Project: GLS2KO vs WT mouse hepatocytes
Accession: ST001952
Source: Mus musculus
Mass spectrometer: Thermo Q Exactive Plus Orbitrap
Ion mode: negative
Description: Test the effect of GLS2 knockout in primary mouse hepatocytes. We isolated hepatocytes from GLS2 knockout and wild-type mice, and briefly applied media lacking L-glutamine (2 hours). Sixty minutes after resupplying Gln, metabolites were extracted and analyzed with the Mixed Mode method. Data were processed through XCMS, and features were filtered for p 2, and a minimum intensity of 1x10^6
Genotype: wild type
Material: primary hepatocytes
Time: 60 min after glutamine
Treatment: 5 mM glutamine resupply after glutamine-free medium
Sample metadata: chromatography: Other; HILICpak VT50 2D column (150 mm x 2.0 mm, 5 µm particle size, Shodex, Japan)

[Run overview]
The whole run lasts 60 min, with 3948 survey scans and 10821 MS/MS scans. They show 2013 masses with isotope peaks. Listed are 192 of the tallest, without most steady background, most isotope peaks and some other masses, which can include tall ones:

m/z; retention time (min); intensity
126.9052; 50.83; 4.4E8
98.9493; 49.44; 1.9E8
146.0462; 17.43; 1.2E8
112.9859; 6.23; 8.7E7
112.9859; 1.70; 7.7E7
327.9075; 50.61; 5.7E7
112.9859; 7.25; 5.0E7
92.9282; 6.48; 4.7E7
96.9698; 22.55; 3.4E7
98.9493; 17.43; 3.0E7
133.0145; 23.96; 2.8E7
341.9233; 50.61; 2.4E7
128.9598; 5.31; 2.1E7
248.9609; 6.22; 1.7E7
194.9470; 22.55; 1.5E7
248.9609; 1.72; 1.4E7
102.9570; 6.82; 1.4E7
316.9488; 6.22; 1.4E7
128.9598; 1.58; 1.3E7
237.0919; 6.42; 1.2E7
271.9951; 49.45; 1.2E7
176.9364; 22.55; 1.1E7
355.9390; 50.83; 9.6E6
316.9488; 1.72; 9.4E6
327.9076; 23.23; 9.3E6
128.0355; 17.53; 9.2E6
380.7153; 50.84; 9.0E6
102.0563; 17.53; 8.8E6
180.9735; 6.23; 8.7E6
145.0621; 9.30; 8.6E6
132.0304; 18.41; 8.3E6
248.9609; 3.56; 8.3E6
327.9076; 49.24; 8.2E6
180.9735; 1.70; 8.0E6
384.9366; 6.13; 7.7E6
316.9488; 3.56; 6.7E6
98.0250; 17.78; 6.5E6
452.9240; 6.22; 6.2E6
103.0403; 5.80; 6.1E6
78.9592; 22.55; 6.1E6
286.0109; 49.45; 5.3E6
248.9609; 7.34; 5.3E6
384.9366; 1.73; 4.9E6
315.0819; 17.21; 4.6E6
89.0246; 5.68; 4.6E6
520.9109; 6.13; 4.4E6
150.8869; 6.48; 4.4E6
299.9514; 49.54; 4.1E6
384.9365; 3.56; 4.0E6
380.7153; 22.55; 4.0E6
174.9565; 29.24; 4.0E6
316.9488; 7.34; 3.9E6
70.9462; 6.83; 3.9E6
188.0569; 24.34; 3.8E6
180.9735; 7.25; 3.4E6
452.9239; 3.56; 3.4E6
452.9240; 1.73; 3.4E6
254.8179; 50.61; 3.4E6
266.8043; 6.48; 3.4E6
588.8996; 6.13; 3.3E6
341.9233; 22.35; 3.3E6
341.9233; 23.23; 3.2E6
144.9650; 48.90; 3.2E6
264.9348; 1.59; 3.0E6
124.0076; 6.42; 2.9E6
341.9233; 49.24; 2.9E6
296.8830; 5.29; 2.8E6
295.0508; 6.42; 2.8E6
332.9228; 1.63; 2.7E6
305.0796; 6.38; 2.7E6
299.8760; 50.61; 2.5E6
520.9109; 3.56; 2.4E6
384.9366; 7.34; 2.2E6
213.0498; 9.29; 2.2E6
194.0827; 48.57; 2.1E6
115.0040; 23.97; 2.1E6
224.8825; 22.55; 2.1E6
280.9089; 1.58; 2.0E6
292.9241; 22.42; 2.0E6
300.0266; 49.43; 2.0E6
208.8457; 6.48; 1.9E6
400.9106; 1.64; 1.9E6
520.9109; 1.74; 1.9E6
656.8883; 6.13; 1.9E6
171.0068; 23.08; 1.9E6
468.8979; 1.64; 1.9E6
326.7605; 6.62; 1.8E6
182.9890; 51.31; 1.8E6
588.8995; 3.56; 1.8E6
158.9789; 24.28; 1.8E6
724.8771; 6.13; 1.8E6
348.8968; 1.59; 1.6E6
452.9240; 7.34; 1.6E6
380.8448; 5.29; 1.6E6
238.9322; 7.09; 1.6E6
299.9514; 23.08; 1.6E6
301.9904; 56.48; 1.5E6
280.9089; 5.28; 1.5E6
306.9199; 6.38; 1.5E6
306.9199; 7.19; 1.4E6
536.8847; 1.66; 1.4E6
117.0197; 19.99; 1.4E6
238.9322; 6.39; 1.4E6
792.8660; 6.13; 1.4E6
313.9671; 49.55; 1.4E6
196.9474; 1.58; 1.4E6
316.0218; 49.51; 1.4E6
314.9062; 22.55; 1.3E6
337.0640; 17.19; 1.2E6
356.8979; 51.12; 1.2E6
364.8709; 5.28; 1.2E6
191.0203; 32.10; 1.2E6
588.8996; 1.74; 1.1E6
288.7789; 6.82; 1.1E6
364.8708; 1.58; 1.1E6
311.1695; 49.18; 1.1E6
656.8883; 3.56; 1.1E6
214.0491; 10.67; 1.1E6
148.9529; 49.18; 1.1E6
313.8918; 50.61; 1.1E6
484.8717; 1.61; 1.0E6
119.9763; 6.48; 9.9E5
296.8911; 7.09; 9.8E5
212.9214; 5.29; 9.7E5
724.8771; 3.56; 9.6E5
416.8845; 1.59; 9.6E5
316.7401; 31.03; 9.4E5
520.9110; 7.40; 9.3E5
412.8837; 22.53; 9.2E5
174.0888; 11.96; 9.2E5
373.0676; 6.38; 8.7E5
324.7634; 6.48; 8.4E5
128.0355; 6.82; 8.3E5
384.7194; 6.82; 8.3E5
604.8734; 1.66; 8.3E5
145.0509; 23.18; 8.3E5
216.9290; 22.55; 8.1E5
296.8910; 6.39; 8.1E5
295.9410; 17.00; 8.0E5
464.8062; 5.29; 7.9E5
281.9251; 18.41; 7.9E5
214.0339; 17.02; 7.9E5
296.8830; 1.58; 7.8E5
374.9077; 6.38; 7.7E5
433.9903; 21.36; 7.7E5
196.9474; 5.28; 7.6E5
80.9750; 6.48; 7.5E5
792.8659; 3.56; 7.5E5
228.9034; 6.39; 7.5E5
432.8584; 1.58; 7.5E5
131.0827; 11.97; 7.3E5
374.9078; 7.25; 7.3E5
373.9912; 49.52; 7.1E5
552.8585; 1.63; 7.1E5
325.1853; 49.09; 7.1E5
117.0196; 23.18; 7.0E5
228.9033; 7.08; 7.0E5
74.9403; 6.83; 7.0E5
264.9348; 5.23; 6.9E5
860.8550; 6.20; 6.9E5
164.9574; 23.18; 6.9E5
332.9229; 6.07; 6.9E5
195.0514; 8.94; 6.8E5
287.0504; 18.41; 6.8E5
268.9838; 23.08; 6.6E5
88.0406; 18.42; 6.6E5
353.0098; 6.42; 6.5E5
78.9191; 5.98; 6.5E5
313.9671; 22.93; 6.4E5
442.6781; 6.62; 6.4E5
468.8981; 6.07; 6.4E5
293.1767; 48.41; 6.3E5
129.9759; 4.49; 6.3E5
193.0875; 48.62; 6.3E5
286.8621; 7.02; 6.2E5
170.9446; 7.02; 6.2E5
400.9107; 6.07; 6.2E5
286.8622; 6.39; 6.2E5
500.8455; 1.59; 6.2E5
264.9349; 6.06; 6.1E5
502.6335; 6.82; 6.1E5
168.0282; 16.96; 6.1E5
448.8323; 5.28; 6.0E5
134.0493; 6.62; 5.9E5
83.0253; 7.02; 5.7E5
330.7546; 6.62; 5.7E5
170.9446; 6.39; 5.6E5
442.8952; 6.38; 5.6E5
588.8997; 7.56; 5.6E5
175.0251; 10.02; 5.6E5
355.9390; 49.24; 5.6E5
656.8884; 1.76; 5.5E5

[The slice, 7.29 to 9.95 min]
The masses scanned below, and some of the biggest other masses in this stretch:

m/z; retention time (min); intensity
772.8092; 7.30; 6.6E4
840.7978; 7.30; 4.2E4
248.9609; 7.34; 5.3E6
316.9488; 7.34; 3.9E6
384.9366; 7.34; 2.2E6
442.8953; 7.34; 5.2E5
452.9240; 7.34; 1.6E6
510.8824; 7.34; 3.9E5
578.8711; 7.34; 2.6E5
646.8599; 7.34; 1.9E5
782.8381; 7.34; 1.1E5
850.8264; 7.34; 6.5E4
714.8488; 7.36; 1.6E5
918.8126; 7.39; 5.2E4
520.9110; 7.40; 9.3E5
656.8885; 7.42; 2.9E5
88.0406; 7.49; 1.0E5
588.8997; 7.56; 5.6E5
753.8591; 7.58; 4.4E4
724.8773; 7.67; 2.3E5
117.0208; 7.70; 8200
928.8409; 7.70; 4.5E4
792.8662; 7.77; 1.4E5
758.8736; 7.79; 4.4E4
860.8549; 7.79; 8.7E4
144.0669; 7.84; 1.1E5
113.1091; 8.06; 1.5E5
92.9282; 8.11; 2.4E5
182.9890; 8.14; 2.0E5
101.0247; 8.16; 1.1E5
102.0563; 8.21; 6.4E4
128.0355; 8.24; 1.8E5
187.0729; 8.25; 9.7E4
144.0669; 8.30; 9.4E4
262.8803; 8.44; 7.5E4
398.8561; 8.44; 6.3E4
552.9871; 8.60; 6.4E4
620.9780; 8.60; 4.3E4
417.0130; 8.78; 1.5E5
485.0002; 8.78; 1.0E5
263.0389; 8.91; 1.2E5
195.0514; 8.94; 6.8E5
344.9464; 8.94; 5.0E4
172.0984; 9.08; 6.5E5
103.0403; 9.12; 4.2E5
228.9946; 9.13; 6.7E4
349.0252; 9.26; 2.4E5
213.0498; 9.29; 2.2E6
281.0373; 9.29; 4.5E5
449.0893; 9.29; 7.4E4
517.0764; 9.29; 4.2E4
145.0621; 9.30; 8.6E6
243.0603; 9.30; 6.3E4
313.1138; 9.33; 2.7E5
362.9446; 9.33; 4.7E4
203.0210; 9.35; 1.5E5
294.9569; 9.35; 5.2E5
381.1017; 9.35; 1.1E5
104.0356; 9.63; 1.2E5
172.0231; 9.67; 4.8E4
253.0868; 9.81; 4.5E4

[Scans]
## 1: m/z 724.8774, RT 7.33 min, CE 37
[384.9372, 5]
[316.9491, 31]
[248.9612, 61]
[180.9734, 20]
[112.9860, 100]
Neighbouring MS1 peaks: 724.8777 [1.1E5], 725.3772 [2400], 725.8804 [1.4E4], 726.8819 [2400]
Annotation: Likely salt cluster ion: C11H7O18F6Na8-.

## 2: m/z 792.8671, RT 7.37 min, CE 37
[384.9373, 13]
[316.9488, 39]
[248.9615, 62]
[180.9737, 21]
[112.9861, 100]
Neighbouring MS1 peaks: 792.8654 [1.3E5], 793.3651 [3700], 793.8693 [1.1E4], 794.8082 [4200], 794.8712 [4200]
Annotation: Likely salt cluster ion: C12H8O20F6Na9-.

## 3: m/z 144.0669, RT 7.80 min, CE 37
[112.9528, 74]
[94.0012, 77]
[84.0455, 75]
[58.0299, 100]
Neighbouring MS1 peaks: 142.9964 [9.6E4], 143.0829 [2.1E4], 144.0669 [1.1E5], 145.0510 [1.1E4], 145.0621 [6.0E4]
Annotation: Composition C6H10NO3-; not identified further.
Peaks:
84.0455 C4H6NO- (C2H4O2 lost)
58.0299 C2H4NO- (C4H6O2 lost)

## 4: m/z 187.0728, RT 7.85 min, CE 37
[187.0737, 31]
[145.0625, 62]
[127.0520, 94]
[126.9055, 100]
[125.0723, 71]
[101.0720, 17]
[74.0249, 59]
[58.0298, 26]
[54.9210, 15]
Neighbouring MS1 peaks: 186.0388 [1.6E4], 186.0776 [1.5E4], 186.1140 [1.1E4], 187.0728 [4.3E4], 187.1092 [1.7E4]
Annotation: Composition C7H11N2O4-; not identified further.
Peaks:
187.0737 C7H11N2O4- (precursor)
145.0625 C5H9N2O3- (C2H2O lost)
127.0520 C5H7N2O2- (C2H4O2 lost)
125.0723 C6H9N2O- (CH2O3 lost)
101.0720 C4H9N2O- (C3H2O3 lost)
74.0249 C2H4NO2-
58.0298 C2H4NO-

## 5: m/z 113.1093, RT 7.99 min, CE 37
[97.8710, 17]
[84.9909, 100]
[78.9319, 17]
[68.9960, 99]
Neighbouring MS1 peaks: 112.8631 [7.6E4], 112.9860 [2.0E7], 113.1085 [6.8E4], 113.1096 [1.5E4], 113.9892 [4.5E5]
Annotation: Ion formula probably C6H13N2-. This scan alone may not settle the call. Some main peaks are unassigned, so the spectrum may be mixed. The spectrum may be mixed.

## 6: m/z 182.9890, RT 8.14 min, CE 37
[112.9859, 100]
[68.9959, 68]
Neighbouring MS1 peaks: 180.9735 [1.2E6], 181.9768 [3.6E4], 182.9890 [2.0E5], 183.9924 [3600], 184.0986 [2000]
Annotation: Ion formula probably C3HF6O2-.
Peaks:
112.9859 C2F3O2- (CHF3 lost)
68.9959 CF3-

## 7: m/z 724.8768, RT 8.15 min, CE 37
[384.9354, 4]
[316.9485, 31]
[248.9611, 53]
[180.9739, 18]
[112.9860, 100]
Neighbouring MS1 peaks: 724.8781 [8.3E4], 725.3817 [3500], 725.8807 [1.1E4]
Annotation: Likely salt cluster ion: C11H7O18F6Na8-.

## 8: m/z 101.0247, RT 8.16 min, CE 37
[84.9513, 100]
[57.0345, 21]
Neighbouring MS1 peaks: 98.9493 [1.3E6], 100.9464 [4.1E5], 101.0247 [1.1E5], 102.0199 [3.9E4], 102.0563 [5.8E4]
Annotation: Ion C4H5O3-, likely [M-H]- of C4H6O3; structure open. The spectrum may be mixed.

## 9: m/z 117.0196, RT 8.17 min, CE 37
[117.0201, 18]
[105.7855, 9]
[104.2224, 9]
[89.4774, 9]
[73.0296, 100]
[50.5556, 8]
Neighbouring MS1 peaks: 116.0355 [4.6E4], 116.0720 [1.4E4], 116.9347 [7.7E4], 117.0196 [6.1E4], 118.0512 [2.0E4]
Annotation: Ion C4H5O4-, likely [M-H]- of C4H6O4; structure open. This scan alone may not settle the call. The spectrum may be mixed.
Possible structures for C4H6O4 [M-H]- (probability):
Succinic acid, O=C(O)CCC(=O)O 0.27
Methylmalonic acid, CC(C(=O)O)C(=O)O 0.03
something else 0.70
Peaks:
117.0201 C4H5O4- (precursor)
73.0296 C3H5O2- (CO2 lost)

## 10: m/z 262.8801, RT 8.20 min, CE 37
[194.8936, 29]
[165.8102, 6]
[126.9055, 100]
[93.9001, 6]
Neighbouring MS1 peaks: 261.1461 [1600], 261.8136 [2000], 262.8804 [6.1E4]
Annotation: Likely inorganic or metal-containing ion.

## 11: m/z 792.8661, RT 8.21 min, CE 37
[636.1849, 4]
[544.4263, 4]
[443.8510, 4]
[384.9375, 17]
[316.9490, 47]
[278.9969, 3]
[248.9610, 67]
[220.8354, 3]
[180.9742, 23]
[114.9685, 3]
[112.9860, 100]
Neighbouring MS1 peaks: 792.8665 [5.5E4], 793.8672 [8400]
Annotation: Likely salt cluster ion: C12H8O20F6Na9-.

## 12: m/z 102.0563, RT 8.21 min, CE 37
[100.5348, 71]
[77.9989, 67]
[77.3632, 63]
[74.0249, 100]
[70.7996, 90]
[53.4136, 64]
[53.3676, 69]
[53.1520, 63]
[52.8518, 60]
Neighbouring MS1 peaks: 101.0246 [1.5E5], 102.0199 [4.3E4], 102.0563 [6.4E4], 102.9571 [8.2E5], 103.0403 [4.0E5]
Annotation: Composition C4H8NO2-; not identified further. Possibly formed in the source. Some main peaks are unassigned, so the spectrum may be mixed.

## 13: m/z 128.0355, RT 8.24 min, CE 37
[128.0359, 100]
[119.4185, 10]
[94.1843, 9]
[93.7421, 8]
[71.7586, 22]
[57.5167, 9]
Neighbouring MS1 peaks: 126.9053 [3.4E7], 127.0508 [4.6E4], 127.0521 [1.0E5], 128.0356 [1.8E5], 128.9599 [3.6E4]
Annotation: Ion formula probably C5H6NO3-. This scan alone may not settle the call.

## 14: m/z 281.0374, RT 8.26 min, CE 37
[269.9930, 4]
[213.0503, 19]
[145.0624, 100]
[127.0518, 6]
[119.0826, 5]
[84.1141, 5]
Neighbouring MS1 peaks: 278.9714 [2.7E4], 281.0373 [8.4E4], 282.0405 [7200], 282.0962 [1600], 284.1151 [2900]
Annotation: Ranked ion formulas (unconfirmed): C8H14N2O5PS-, score 0.10.

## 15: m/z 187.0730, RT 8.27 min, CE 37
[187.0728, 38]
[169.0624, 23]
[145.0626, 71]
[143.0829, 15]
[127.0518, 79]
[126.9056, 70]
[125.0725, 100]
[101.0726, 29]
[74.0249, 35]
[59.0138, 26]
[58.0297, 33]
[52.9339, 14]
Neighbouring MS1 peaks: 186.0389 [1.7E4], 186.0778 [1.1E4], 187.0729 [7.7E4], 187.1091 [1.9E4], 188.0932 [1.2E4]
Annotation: [M-H]- of C7H12N2O4. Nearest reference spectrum Aceglutamide, CC(=O)NC(CCC(N)=O)C(=O)O; the fit is partial, so an isomer is as likely.
Peaks:
187.0728 C7H11N2O4- (precursor)
169.0624 C7H9N2O3- (H2O lost)
145.0626 C5H9N2O3- (C2H2O lost)
143.0829 C6H11N2O2- (CO2 lost)
127.0518 C5H7N2O2- (C2H4O2 lost)
125.0725 C6H9N2O- (CH2O3 lost)
101.0726 C4H9N2O- (C3H2O3 lost)
58.0297 C2H4NO-

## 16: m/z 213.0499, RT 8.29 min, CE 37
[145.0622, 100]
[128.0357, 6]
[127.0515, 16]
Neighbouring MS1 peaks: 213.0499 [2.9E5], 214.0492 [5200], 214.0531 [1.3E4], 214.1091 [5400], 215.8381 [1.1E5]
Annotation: [M-H+HCOONa]- of C5H10N2O3; best candidate, uncertain: Glutamine, NC(=O)CCC(N)C(=O)O. Another ion of the same compound would help confirm this.
Peaks:
145.0622 C5H9N2O3- (CHNaO2 lost)
128.0357 C5H6NO3- (CH4NNaO2 lost)
127.0515 C5H7N2O2- (CH3NaO3 lost)

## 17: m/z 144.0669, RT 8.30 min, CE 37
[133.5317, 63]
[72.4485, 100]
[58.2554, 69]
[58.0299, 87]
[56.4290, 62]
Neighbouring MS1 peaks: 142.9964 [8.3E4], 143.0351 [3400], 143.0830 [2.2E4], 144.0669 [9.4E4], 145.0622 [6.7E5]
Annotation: Composition C6H10NO3-; not identified further. This scan alone may not settle the call. Some main peaks are unassigned, so the spectrum may be mixed.

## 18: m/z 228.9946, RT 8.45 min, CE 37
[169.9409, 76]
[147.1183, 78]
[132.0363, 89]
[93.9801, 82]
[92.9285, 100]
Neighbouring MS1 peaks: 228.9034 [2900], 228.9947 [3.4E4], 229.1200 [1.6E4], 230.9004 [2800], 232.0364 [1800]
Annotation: Likely inorganic or metal-containing ion.

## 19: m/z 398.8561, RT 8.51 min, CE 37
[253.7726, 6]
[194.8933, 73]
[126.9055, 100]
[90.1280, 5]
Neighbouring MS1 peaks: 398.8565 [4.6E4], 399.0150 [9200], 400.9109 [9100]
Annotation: Likely inorganic or metal-containing ion.

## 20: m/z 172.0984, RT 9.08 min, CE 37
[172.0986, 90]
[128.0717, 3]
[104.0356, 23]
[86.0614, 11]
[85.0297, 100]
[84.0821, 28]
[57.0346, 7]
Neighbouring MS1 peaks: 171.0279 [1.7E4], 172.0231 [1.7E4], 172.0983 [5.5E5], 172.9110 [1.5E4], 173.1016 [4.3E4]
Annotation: Ion C8H14NO3-, likely [M-H]- of C8H15NO3; structure open.
Possible structures for C8H15NO3 [M-H]- (probability):
CC(C)(C(=O)O)N1CCOCC1 0.32
something else 0.68
Peaks:
172.0986 C8H14NO3- (precursor)
104.0356 C3H6NO3- (C5H8 lost)
86.0614 C4H8NO- (C4H6O2 lost)
85.0297 C4H5O2- (C4H9NO lost)
84.0821 C5H10N- (C3H4O3 lost)
57.0346 C3H5O-

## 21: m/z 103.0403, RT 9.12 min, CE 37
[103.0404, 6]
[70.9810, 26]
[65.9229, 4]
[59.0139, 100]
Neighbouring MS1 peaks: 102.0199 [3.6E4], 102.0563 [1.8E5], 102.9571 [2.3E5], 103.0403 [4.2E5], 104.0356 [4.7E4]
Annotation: Composition C4H7O3-; not identified further.
Peaks:
103.0404 C4H7O3- (precursor)
59.0139 C2H3O2- (C2H4O lost)

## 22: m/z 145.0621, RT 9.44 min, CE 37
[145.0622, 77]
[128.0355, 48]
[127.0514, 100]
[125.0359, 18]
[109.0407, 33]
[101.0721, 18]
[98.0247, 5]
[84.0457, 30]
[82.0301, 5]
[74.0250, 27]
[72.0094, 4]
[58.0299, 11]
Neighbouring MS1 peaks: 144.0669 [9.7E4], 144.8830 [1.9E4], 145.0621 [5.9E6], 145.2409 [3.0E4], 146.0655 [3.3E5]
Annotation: This mass peaks at the same time as that of scan 16, and the two masses fit one molecule, C5H10N2O3, as [M-H+HCOONa]- there and [M-H]- here. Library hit: Glutamine; C5H10N2O3; [M-H]-; N=C(O)CCC(N)C(=O)O. The spectrum does not separate it from Ala-gly (CC(N)C(=O)NCC(=O)O).
Peaks:
145.0622 C5H9N2O3- (precursor)
128.0355 C5H6NO3- (NH3 lost)
127.0514 C5H7N2O2- (H2O lost)
109.0407 C5H5N2O- (2 H2O lost)
101.0721 C4H9N2O- (CO2 lost)
98.0247 C4H4NO2- (CH5NO lost)
84.0457 C4H6NO- (CH3NO2 lost)
74.0250 C2H4NO2- (C3H5NO lost)
72.0094 C2H2NO2- (C3H7NO lost)
58.0299 C2H4NO- (C3H5NO2 lost)

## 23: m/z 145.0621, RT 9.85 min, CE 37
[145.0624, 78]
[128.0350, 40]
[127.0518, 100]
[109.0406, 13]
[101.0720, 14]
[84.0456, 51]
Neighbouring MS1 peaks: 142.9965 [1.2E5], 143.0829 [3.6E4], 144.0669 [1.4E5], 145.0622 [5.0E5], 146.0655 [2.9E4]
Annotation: This mass peaks at the same time as that of scan 16, and together they fit one molecule, C5H10N2O3, as [M-H+HCOONa]- there and [M-H]- here. Neutral formula C5H10N2O3 ([M-H]-); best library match Glutamine, SMILES N=C(O)CCC(N)C(=O)O.
Peaks:
145.0624 C5H9N2O3- (precursor)
128.0350 C5H6NO3- (NH3 lost)
127.0518 C5H7N2O2- (H2O lost)
109.0406 C5H5N2O- (2 H2O lost)
101.0720 C4H9N2O- (CO2 lost)
84.0456 C4H6NO- (CH3NO2 lost)

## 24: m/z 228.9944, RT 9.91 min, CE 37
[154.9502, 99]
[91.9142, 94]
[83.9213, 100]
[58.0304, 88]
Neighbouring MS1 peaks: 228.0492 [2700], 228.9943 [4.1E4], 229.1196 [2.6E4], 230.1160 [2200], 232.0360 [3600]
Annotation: Ion formula probably C9H7Cl2N2O-. Some main peaks are unassigned, so the spectrum may be mixed.

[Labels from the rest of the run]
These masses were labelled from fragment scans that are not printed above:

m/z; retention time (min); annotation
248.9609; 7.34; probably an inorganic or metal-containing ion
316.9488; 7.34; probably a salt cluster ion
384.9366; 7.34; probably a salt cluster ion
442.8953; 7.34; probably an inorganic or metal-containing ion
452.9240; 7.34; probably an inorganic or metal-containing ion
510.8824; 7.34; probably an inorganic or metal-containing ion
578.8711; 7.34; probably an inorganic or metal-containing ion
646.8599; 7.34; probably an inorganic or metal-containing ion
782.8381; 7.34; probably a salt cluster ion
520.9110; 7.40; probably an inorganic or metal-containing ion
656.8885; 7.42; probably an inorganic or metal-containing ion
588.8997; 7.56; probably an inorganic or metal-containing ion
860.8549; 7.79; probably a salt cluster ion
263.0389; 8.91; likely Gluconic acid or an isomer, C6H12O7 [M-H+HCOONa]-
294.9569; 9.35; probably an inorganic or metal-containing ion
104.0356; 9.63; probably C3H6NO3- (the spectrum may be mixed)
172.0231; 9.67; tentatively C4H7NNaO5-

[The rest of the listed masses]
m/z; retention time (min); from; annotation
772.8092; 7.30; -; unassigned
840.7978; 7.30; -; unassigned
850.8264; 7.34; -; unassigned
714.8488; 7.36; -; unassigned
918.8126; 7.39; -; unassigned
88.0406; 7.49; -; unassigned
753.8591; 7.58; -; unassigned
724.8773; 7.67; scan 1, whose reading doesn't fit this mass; unassigned
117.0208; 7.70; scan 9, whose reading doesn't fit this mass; unassigned
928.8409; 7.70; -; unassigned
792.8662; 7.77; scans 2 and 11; probably a salt cluster ion
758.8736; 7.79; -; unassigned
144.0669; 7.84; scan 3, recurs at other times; C6H10NO3- (perhaps background, or a peak's tail)
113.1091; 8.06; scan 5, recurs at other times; tentatively C6H13N2- (the spectrum may be mixed) (perhaps background, or a peak's tail)
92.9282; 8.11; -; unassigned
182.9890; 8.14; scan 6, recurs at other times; tentatively C3HF6O2- (perhaps background, or a peak's tail)
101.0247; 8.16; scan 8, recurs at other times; probably C4H6O3 [M-H]- (the spectrum may be mixed) (perhaps background, or a peak's tail)
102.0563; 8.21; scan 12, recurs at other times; probably C4H8NO2- (the spectrum may be mixed) (perhaps background, or a peak's tail)
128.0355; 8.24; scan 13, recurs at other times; tentatively C5H6NO3- (perhaps background, or a peak's tail)
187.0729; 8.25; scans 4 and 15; tentatively Aceglutamide or an isomer, C7H12N2O4 [M-H]-
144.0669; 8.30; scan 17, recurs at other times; probably C6H10NO3- (the spectrum may be mixed) (perhaps background, or a peak's tail)
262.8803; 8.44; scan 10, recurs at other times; probably an inorganic or metal-containing ion (perhaps background, or a peak's tail)
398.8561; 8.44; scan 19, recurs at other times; probably an inorganic or metal-containing ion (perhaps background, or a peak's tail)
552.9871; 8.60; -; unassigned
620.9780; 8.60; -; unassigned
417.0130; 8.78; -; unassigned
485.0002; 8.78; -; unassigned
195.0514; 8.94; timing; probably [M-H]- of the molecule that gives 263.0389 (likely Gluconic acid or an isomer)
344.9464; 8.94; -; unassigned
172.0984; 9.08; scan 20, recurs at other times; probably C8H15NO3 [M-H]- (perhaps background, or a peak's tail)
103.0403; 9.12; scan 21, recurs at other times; C4H7O3- (perhaps background, or a peak's tail)
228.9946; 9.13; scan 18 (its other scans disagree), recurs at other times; probably an inorganic or metal-containing ion (perhaps background, or a peak's tail)
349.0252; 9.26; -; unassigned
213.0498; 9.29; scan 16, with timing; probably [M-H+HCOONa]- of the molecule that gives 145.0621 (putatively Glutamine or an isomer)
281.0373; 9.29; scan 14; unassigned
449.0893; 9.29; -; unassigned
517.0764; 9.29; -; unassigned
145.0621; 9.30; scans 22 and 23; putatively Glutamine or an isomer, C5H10N2O3 [M-H]-
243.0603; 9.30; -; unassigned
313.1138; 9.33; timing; probably [2M+Na-2H]- of the molecule that gives 145.0621 (putatively Glutamine or an isomer)
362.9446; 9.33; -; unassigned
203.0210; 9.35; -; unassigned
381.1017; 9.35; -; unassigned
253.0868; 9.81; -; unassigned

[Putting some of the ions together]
- At 8.91 min, 2 masses probably come from one molecule, likely Gluconic acid or an isomer (C6H12O7): 263.0389 [M-H+HCOONa]- and 195.0514 [M-H]-.
- At 9.30 min, 3 masses probably come from one molecule, putatively Glutamine or an isomer (C5H10N2O3): 145.0621 [M-H]-, 213.0498 [M-H+HCOONa]- and 313.1138 [2M+Na-2H]-.